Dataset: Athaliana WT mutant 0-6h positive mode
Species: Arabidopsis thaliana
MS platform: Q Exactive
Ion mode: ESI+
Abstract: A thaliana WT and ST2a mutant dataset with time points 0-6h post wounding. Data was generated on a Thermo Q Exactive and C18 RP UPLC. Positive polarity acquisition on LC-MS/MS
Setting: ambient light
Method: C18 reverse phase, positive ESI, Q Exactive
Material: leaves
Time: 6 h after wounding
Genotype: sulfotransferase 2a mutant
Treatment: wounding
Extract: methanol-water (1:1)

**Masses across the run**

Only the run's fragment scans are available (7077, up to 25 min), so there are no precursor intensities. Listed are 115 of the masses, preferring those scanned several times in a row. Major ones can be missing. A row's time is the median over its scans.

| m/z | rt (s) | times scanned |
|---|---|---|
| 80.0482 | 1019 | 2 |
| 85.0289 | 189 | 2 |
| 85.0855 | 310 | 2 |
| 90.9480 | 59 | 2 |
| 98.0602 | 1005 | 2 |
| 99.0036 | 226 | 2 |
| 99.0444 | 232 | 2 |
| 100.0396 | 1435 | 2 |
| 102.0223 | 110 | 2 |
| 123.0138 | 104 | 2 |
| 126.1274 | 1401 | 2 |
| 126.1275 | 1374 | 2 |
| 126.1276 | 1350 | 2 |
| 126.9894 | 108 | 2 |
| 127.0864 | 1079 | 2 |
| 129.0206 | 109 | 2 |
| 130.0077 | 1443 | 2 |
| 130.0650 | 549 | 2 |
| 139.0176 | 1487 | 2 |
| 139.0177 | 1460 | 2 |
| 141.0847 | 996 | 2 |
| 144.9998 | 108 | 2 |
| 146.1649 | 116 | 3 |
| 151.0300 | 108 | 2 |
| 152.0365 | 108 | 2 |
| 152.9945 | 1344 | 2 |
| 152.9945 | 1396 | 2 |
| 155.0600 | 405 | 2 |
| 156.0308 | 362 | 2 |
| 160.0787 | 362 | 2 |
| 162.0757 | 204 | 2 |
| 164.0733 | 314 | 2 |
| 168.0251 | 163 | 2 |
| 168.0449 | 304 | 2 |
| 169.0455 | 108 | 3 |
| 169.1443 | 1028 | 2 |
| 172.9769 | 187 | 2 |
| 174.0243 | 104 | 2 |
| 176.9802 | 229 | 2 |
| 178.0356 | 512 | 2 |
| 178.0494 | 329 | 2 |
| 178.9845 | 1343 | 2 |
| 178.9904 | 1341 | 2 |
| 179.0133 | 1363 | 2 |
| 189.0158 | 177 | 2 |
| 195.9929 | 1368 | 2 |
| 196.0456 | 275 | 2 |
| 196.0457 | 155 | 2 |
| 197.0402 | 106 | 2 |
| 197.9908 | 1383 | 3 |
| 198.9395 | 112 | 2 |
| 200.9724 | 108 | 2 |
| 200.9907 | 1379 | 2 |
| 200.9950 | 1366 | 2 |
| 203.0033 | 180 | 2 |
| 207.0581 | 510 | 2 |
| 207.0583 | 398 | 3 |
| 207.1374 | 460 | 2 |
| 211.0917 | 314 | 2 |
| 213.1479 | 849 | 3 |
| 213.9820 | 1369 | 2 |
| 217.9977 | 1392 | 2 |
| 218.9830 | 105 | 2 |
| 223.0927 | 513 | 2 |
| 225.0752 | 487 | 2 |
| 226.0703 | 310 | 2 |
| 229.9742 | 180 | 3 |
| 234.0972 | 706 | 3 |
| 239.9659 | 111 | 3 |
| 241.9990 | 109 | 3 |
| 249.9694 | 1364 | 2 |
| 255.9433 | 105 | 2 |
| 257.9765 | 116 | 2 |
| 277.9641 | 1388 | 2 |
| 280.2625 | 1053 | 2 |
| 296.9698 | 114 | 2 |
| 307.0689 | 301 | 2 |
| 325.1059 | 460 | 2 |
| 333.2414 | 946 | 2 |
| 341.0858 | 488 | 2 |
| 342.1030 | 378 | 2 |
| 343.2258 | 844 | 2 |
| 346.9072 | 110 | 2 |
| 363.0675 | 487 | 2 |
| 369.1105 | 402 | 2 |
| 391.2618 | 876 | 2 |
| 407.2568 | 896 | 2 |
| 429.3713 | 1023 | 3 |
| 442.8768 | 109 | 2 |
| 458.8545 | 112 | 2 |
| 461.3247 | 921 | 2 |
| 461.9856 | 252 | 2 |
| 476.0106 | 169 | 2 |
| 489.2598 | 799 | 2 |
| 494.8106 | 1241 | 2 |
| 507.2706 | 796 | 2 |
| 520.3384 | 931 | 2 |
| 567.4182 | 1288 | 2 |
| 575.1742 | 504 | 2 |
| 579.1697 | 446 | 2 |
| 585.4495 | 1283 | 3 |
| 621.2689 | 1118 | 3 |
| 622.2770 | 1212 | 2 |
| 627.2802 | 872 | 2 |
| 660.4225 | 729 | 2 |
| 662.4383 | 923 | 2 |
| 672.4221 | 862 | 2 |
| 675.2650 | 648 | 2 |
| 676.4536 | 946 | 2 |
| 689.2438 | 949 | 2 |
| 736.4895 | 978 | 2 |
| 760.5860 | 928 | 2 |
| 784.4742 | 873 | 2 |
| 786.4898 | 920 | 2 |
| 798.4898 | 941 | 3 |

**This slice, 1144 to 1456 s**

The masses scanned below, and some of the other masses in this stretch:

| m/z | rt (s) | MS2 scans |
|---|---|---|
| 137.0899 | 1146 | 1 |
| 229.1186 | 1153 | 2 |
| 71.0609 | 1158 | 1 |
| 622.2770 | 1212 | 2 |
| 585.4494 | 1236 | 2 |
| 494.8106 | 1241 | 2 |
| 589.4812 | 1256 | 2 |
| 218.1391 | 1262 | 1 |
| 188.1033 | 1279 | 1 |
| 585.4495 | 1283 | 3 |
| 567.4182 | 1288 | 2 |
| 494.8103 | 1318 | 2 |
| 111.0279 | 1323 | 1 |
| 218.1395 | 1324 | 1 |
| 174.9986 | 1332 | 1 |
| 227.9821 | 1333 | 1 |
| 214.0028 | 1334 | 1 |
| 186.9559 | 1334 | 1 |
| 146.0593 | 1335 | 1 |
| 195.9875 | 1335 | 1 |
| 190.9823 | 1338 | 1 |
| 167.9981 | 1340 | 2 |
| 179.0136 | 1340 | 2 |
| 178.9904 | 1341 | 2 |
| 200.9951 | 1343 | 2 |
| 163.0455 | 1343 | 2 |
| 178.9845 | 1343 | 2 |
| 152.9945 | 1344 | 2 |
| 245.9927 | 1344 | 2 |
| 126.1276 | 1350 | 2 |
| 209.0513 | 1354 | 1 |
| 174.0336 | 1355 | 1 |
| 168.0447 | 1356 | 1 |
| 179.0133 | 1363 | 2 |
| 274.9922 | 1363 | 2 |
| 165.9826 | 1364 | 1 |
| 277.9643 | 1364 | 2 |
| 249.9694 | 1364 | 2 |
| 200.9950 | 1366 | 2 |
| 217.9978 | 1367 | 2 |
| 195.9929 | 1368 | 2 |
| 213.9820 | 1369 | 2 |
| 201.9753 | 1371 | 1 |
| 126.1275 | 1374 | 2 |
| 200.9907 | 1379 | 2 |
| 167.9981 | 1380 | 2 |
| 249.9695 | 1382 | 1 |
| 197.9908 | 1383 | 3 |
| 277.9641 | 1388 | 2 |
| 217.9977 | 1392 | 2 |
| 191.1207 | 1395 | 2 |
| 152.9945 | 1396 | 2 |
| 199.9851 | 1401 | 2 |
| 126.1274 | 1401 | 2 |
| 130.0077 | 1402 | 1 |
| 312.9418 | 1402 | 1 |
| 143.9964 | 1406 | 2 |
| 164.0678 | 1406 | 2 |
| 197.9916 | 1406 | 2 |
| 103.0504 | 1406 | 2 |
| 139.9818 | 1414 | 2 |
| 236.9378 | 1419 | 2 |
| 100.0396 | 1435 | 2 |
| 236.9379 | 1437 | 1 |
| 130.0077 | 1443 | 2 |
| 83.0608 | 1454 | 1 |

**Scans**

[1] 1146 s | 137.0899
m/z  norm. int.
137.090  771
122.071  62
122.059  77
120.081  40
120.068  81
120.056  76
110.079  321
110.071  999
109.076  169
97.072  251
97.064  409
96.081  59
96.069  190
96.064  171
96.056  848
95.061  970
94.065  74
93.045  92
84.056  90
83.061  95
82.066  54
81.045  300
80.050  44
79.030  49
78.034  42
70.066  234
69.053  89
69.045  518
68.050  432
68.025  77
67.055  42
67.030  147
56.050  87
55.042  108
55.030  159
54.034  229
Best ion formula, uncertain: C7H10N3+. What was isolated is the M+1 isotope of that ion. (p = 0.85)

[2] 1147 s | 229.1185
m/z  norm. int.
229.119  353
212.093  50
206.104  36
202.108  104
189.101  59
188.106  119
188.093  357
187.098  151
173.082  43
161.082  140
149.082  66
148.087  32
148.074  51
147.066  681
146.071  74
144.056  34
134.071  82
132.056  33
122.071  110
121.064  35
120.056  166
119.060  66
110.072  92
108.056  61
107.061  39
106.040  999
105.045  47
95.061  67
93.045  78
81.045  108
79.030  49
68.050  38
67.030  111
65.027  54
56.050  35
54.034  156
Best ion formula, uncertain: C11H13N6+. Another ion of the same compound would help confirm this. (p = 0.81).
Peak formulas, by exact mass: 54.034 = C3H4N+ | 67.030 = C3H3N2+ | 79.030 = C4H3N2+ | 81.045 = C4H5N2+ | 93.045 = C5H5N2+ | 95.061 = C5H7N2+ | 105.045 = C6H5N2+ | 106.040 = C5H4N3+ | 108.056 = C5H6N3+ | 110.072 = C5H8N3+ | 119.060 = C7H7N2+ | 120.056 = C6H6N3+ | 122.071 = C6H8N3+ | 134.071 = C7H8N3+ | 146.071 = C8H8N3+ | 147.066 = C7H7N4+ | 149.082 = C7H9N4+ | 161.082 = C8H9N4+ | 173.082 = C9H9N4+ | 187.098 = C10H11N4+ | 188.093 = C9H10N5+ | 188.106 = C10H12N4+• | 202.108 = C10H12N5+ | 212.093 = C11H10N5+ | 229.119 = C11H13N6+ precursor

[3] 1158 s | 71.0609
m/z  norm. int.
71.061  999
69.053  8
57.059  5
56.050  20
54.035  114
Ion C3H7N2+, likely [M+H]+ of C3H6N2; structure open. (p = 0.78).
Peak formulas, by exact mass: 54.035 = C3H4N+ | 71.061 = C3H7N2+ precursor
Chance of each structure for C3H6N2 [M+H]+: Aminopropionitrile, N#CCCN 17% | 2-Imidazoline, C1=NCCN1 4% | other 79%

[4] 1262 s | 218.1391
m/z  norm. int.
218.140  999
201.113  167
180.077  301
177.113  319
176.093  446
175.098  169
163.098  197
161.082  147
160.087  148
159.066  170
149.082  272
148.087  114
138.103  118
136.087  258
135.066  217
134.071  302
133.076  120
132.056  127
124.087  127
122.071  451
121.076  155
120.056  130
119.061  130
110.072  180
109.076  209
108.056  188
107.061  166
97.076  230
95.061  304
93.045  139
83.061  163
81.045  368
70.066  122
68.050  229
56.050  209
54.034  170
Ion formula C11H16N5+; adduct and structure open. Another ion of the same compound would help confirm this. (p = 0.95).
Peak formulas, by exact mass: 54.034 = C3H4N+ | 56.050 = C3H6N+ | 68.050 = C4H6N+ | 70.066 = C4H8N+ | 81.045 = C4H5N2+ | 83.061 = C4H7N2+ | 93.045 = C5H5N2+ | 95.061 = C5H7N2+ | 97.076 = C5H9N2+ | 107.061 = C6H7N2+ | 108.056 = C5H6N3+ | 109.076 = C6H9N2+ | 110.072 = C5H8N3+ | 119.061 = C7H7N2+ | 120.056 = C6H6N3+ | 121.076 = C7H9N2+ | 122.071 = C6H8N3+ | 124.087 = C6H10N3+ | 132.056 = C7H6N3+ | 133.076 = C8H9N2+ | 134.071 = C7H8N3+ | 135.066 = C6H7N4+ | 136.087 = C7H10N3+ | 138.103 = C7H12N3+ | 148.087 = C8H10N3+ | 149.082 = C7H9N4+ | 159.066 = C8H7N4+ | 160.087 = C9H10N3+ | 161.082 = C8H9N4+ | 163.098 = C8H11N4+ | 175.098 = C9H11N4+ | 176.093 = C8H10N5+ | 201.113 = C11H13N4+ | 218.140 = C11H16N5+ precursor

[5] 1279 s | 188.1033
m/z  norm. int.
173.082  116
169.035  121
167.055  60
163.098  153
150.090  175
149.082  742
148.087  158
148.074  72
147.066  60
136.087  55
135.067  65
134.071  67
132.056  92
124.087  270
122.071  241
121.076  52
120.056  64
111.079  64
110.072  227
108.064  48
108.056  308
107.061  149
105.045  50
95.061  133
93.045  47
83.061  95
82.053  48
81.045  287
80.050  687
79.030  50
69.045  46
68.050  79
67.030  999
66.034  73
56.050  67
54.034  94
Losses from the precursor: CH2O2 + H2O to 124.087. Small ions: 136.087 C7H10N3+, 124.087 C6H10N3+, 122.071 C6H8N3+, 121.076 C7H9N2+, 110.072 C5H8N3+, 95.061 C5H7N2+, 83.061 C4H7N2+, 81.045 C4H5N2+, 80.050 C5H6N+, 68.050 C4H6N+, 67.030 C3H3N2+, 66.034 C4H4N+, 56.050 C3H6N+, 54.034 C3H4N+. Possible markers: 110.072 (histidine immonium).

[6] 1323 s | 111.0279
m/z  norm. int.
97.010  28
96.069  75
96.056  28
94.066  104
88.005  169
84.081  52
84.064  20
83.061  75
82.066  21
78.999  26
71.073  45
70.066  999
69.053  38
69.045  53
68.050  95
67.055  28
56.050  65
Small ions: 56.050 C3H6N+.

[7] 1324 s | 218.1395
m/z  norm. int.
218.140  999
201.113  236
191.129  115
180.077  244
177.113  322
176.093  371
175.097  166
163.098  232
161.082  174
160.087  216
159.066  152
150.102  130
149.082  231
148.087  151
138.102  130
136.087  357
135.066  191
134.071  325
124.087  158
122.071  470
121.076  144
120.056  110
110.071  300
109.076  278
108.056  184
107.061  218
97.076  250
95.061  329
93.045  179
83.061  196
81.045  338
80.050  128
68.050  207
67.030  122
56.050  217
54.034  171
Ion formula C11H16N5+; adduct and structure open. Another ion of the same compound would help confirm this. (p = 0.98).
Peak formulas, by exact mass: 54.034 = C3H4N+ | 56.050 = C3H6N+ | 67.030 = C3H3N2+ | 68.050 = C4H6N+ | 80.050 = C5H6N+ | 81.045 = C4H5N2+ | 83.061 = C4H7N2+ | 93.045 = C5H5N2+ | 95.061 = C5H7N2+ | 97.076 = C5H9N2+ | 107.061 = C6H7N2+ | 108.056 = C5H6N3+ | 109.076 = C6H9N2+ | 110.071 = C5H8N3+ | 120.056 = C6H6N3+ | 121.076 = C7H9N2+ | 122.071 = C6H8N3+ | 124.087 = C6H10N3+ | 134.071 = C7H8N3+ | 135.066 = C6H7N4+ | 136.087 = C7H10N3+ | 138.102 = C7H12N3+ | 148.087 = C8H10N3+ | 149.082 = C7H9N4+ | 150.102 = C8H12N3+ | 159.066 = C8H7N4+ | 160.087 = C9H10N3+ | 161.082 = C8H9N4+ | 163.098 = C8H11N4+ | 175.097 = C9H11N4+ | 176.093 = C8H10N5+ | 191.129 = C10H15N4+ | 201.113 = C11H13N4+ | 218.140 = C11H16N5+ precursor

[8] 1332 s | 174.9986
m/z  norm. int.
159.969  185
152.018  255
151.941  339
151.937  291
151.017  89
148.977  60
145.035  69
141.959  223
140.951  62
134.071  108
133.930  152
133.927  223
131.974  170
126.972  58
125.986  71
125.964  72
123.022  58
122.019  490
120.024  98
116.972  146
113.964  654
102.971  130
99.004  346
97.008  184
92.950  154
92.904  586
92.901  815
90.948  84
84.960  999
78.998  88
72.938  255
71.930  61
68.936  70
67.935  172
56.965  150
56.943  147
Likely inorganic or metal-containing ion. (p = 0.80)

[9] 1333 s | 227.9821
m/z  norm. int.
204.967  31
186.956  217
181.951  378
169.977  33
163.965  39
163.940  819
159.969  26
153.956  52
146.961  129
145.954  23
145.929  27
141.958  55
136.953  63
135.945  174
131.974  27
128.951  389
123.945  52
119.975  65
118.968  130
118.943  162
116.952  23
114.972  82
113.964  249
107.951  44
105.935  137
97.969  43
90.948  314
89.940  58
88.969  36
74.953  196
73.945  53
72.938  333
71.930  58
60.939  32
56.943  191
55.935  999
Likely inorganic or metal-containing ion. (p = 0.80)

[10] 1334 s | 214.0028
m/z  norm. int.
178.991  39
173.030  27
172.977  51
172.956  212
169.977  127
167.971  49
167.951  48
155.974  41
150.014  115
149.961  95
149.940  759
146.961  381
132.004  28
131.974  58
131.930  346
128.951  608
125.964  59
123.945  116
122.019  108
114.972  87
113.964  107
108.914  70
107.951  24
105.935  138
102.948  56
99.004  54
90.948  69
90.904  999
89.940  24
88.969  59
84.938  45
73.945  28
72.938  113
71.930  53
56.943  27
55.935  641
Likely inorganic or metal-containing ion. (p = 0.80)

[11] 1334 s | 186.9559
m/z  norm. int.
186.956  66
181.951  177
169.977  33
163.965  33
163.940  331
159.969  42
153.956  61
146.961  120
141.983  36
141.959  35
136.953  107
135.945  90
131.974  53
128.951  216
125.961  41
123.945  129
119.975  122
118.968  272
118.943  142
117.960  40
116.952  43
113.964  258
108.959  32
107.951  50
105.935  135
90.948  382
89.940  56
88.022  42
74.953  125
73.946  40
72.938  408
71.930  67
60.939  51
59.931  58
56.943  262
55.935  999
Likely inorganic or metal-containing ion. (p = 0.80)

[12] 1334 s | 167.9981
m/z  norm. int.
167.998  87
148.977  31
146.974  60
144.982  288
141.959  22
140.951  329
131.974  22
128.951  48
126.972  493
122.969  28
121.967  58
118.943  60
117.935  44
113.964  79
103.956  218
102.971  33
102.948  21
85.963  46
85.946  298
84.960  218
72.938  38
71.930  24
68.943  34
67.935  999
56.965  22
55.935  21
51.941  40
Likely inorganic or metal-containing ion. (p = 0.80)

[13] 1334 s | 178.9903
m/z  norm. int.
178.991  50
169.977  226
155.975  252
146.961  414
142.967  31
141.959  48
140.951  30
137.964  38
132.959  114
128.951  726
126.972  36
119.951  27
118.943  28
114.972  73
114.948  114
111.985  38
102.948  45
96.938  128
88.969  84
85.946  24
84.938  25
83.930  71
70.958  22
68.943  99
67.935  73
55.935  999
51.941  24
Likely inorganic or metal-containing ion. (p = 0.80)

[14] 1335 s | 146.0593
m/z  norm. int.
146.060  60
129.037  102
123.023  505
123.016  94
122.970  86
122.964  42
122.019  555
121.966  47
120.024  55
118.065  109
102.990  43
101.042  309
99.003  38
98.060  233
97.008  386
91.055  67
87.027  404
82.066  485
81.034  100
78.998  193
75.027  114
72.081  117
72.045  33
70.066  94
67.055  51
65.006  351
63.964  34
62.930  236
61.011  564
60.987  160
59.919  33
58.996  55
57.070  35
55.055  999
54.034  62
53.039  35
Best ion formula, uncertain: C9H8NO+. This scan alone may not settle the call. Much of the strong signal is not assigned to this ion.

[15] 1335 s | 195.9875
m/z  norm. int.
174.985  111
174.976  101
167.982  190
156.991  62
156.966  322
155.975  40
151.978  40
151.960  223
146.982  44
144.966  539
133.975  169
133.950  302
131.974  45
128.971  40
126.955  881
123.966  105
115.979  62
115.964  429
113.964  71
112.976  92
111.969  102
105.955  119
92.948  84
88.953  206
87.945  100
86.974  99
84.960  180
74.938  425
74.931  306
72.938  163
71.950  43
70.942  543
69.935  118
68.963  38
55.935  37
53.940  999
Likely inorganic or metal-containing ion. (p = 0.80)

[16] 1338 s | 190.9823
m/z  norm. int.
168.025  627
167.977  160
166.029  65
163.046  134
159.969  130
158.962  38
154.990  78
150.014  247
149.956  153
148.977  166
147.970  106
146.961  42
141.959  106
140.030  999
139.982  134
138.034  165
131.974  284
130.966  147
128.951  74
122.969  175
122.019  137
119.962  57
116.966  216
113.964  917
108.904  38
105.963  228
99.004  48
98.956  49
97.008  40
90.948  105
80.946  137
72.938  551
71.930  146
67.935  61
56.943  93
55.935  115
Likely inorganic or metal-containing ion. (p = 0.80)

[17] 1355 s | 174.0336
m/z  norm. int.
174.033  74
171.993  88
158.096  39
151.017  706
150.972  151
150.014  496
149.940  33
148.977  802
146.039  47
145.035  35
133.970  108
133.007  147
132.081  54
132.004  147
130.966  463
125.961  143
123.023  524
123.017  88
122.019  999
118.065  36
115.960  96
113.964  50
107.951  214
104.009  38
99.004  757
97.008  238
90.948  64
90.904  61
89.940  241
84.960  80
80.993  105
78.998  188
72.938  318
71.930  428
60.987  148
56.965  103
Probably not a sample metabolite as such: iron adduct ion, FeC6H14O2+. (p = 0.97)

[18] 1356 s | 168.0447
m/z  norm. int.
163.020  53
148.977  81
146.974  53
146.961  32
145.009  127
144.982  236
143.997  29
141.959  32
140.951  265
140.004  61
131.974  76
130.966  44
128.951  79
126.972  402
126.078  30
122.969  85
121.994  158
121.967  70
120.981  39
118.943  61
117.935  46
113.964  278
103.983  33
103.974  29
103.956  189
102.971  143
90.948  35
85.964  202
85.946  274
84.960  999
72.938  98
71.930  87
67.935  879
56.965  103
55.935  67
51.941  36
Best ion formula, uncertain: C6H11NNaOS+. Much of the strong signal is not assigned to this ion.

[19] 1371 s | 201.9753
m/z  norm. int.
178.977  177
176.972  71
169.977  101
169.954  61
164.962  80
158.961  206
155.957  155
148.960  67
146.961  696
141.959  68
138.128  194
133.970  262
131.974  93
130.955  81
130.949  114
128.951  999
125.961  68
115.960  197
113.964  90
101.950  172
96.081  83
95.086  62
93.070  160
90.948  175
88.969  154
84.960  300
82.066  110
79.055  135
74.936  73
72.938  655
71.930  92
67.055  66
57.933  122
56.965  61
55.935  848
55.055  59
Likely inorganic or metal-containing ion. (p = 0.80)

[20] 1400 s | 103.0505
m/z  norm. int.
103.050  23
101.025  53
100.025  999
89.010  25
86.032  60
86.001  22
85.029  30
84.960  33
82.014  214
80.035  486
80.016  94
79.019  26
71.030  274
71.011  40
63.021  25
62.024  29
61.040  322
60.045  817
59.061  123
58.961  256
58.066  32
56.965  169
Best ion formula, uncertain: C3H7N2O2+. This spectrum alone may not be enough to confirm it. Much of the strong signal is not assigned to this ion.

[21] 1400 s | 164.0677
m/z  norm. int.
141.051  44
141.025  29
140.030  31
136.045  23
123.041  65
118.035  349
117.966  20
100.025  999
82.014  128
Probably not a sample metabolite as such: magnesium adduct ion, MgC6H10N3O+. (p = 0.56)

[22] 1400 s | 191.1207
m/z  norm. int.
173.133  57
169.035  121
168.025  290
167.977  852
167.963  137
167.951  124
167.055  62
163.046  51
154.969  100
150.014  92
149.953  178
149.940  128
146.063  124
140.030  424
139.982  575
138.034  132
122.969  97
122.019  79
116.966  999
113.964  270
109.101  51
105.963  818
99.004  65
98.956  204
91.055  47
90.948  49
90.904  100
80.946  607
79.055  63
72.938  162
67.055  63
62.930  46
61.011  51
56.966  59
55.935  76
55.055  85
Losses from the precursor: C2H7N to 146.063. Small ions: 55.055 C4H7+.

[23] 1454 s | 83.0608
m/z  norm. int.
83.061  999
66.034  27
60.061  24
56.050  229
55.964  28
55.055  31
Losses from the precursor: NH3 to 66.034, HCN to 56.050. Small ions: 66.034 C4H4N+, 56.050 C3H6N+, 55.055 C4H7+.

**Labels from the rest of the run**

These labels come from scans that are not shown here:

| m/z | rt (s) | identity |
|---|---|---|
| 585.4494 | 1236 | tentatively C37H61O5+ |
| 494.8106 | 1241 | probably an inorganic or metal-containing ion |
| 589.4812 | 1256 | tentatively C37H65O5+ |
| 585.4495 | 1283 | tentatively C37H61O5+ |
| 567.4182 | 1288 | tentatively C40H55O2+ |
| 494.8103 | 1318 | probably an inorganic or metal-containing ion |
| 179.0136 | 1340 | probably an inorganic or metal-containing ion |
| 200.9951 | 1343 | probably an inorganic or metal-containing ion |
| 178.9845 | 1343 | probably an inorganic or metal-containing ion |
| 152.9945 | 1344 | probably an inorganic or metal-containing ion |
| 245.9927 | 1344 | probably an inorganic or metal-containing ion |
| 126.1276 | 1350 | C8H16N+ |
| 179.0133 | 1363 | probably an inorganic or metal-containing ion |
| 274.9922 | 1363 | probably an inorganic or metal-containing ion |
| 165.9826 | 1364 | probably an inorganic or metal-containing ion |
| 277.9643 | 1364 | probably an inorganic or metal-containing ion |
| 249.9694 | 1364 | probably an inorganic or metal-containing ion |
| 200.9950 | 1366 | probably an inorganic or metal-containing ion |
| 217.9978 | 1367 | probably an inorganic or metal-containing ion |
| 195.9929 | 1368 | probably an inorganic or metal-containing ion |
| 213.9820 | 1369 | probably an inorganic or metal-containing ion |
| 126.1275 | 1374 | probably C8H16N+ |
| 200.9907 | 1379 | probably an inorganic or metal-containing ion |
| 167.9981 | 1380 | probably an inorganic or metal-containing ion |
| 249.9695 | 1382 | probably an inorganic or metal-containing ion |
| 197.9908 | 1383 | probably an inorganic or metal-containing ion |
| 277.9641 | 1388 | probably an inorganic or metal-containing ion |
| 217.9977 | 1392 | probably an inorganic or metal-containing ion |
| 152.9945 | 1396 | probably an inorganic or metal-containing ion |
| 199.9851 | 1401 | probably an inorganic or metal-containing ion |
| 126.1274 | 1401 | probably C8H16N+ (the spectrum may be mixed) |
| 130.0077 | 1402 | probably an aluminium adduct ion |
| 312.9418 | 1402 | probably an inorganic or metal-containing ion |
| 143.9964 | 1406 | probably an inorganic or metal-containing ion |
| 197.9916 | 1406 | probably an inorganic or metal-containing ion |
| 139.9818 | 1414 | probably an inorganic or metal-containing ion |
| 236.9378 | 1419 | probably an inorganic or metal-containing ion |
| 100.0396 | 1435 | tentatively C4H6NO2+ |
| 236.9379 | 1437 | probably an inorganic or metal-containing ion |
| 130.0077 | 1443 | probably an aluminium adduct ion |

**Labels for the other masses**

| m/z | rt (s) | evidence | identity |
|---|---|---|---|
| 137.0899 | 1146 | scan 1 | perhaps an isotope peak of C7H10N3+ |
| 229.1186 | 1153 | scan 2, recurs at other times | tentatively C11H13N6+ (perhaps background, or a peak's tail) |
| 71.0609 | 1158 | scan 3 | probably C3H6N2 [M+H]+ |
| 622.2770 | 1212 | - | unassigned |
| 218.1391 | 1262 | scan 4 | probably C11H16N5+ |
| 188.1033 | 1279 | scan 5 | unassigned |
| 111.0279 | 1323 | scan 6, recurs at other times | unassigned (perhaps background, or a peak's tail) |
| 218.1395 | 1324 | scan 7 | probably C11H16N5+ |
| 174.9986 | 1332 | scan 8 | probably an inorganic or metal-containing ion |
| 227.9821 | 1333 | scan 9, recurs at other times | probably an inorganic or metal-containing ion (perhaps background, or a peak's tail) |
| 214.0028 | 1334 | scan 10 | probably an inorganic or metal-containing ion |
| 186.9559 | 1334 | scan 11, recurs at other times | probably an inorganic or metal-containing ion (perhaps background, or a peak's tail) |
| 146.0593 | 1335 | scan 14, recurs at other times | tentatively C9H8NO+ (the spectrum may be mixed) (perhaps background, or a peak's tail) |
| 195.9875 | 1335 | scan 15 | probably an inorganic or metal-containing ion |
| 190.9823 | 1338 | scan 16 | probably an inorganic or metal-containing ion |
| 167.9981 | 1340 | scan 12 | probably an inorganic or metal-containing ion |
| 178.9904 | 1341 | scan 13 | probably an inorganic or metal-containing ion |
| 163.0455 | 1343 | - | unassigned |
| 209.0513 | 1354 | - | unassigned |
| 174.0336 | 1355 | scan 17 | probably an iron adduct ion |
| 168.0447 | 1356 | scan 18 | tentatively C6H11NNaOS+ (the spectrum may be mixed) |
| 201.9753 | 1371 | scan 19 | probably an inorganic or metal-containing ion |
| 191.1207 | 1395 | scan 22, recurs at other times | unassigned (perhaps background, or a peak's tail) |
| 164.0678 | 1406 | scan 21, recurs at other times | probably a magnesium adduct ion (perhaps background, or a peak's tail) |
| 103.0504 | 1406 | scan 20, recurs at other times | tentatively C3H7N2O2+ (the spectrum may be mixed) (perhaps background, or a peak's tail) |
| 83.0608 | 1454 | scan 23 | unassigned |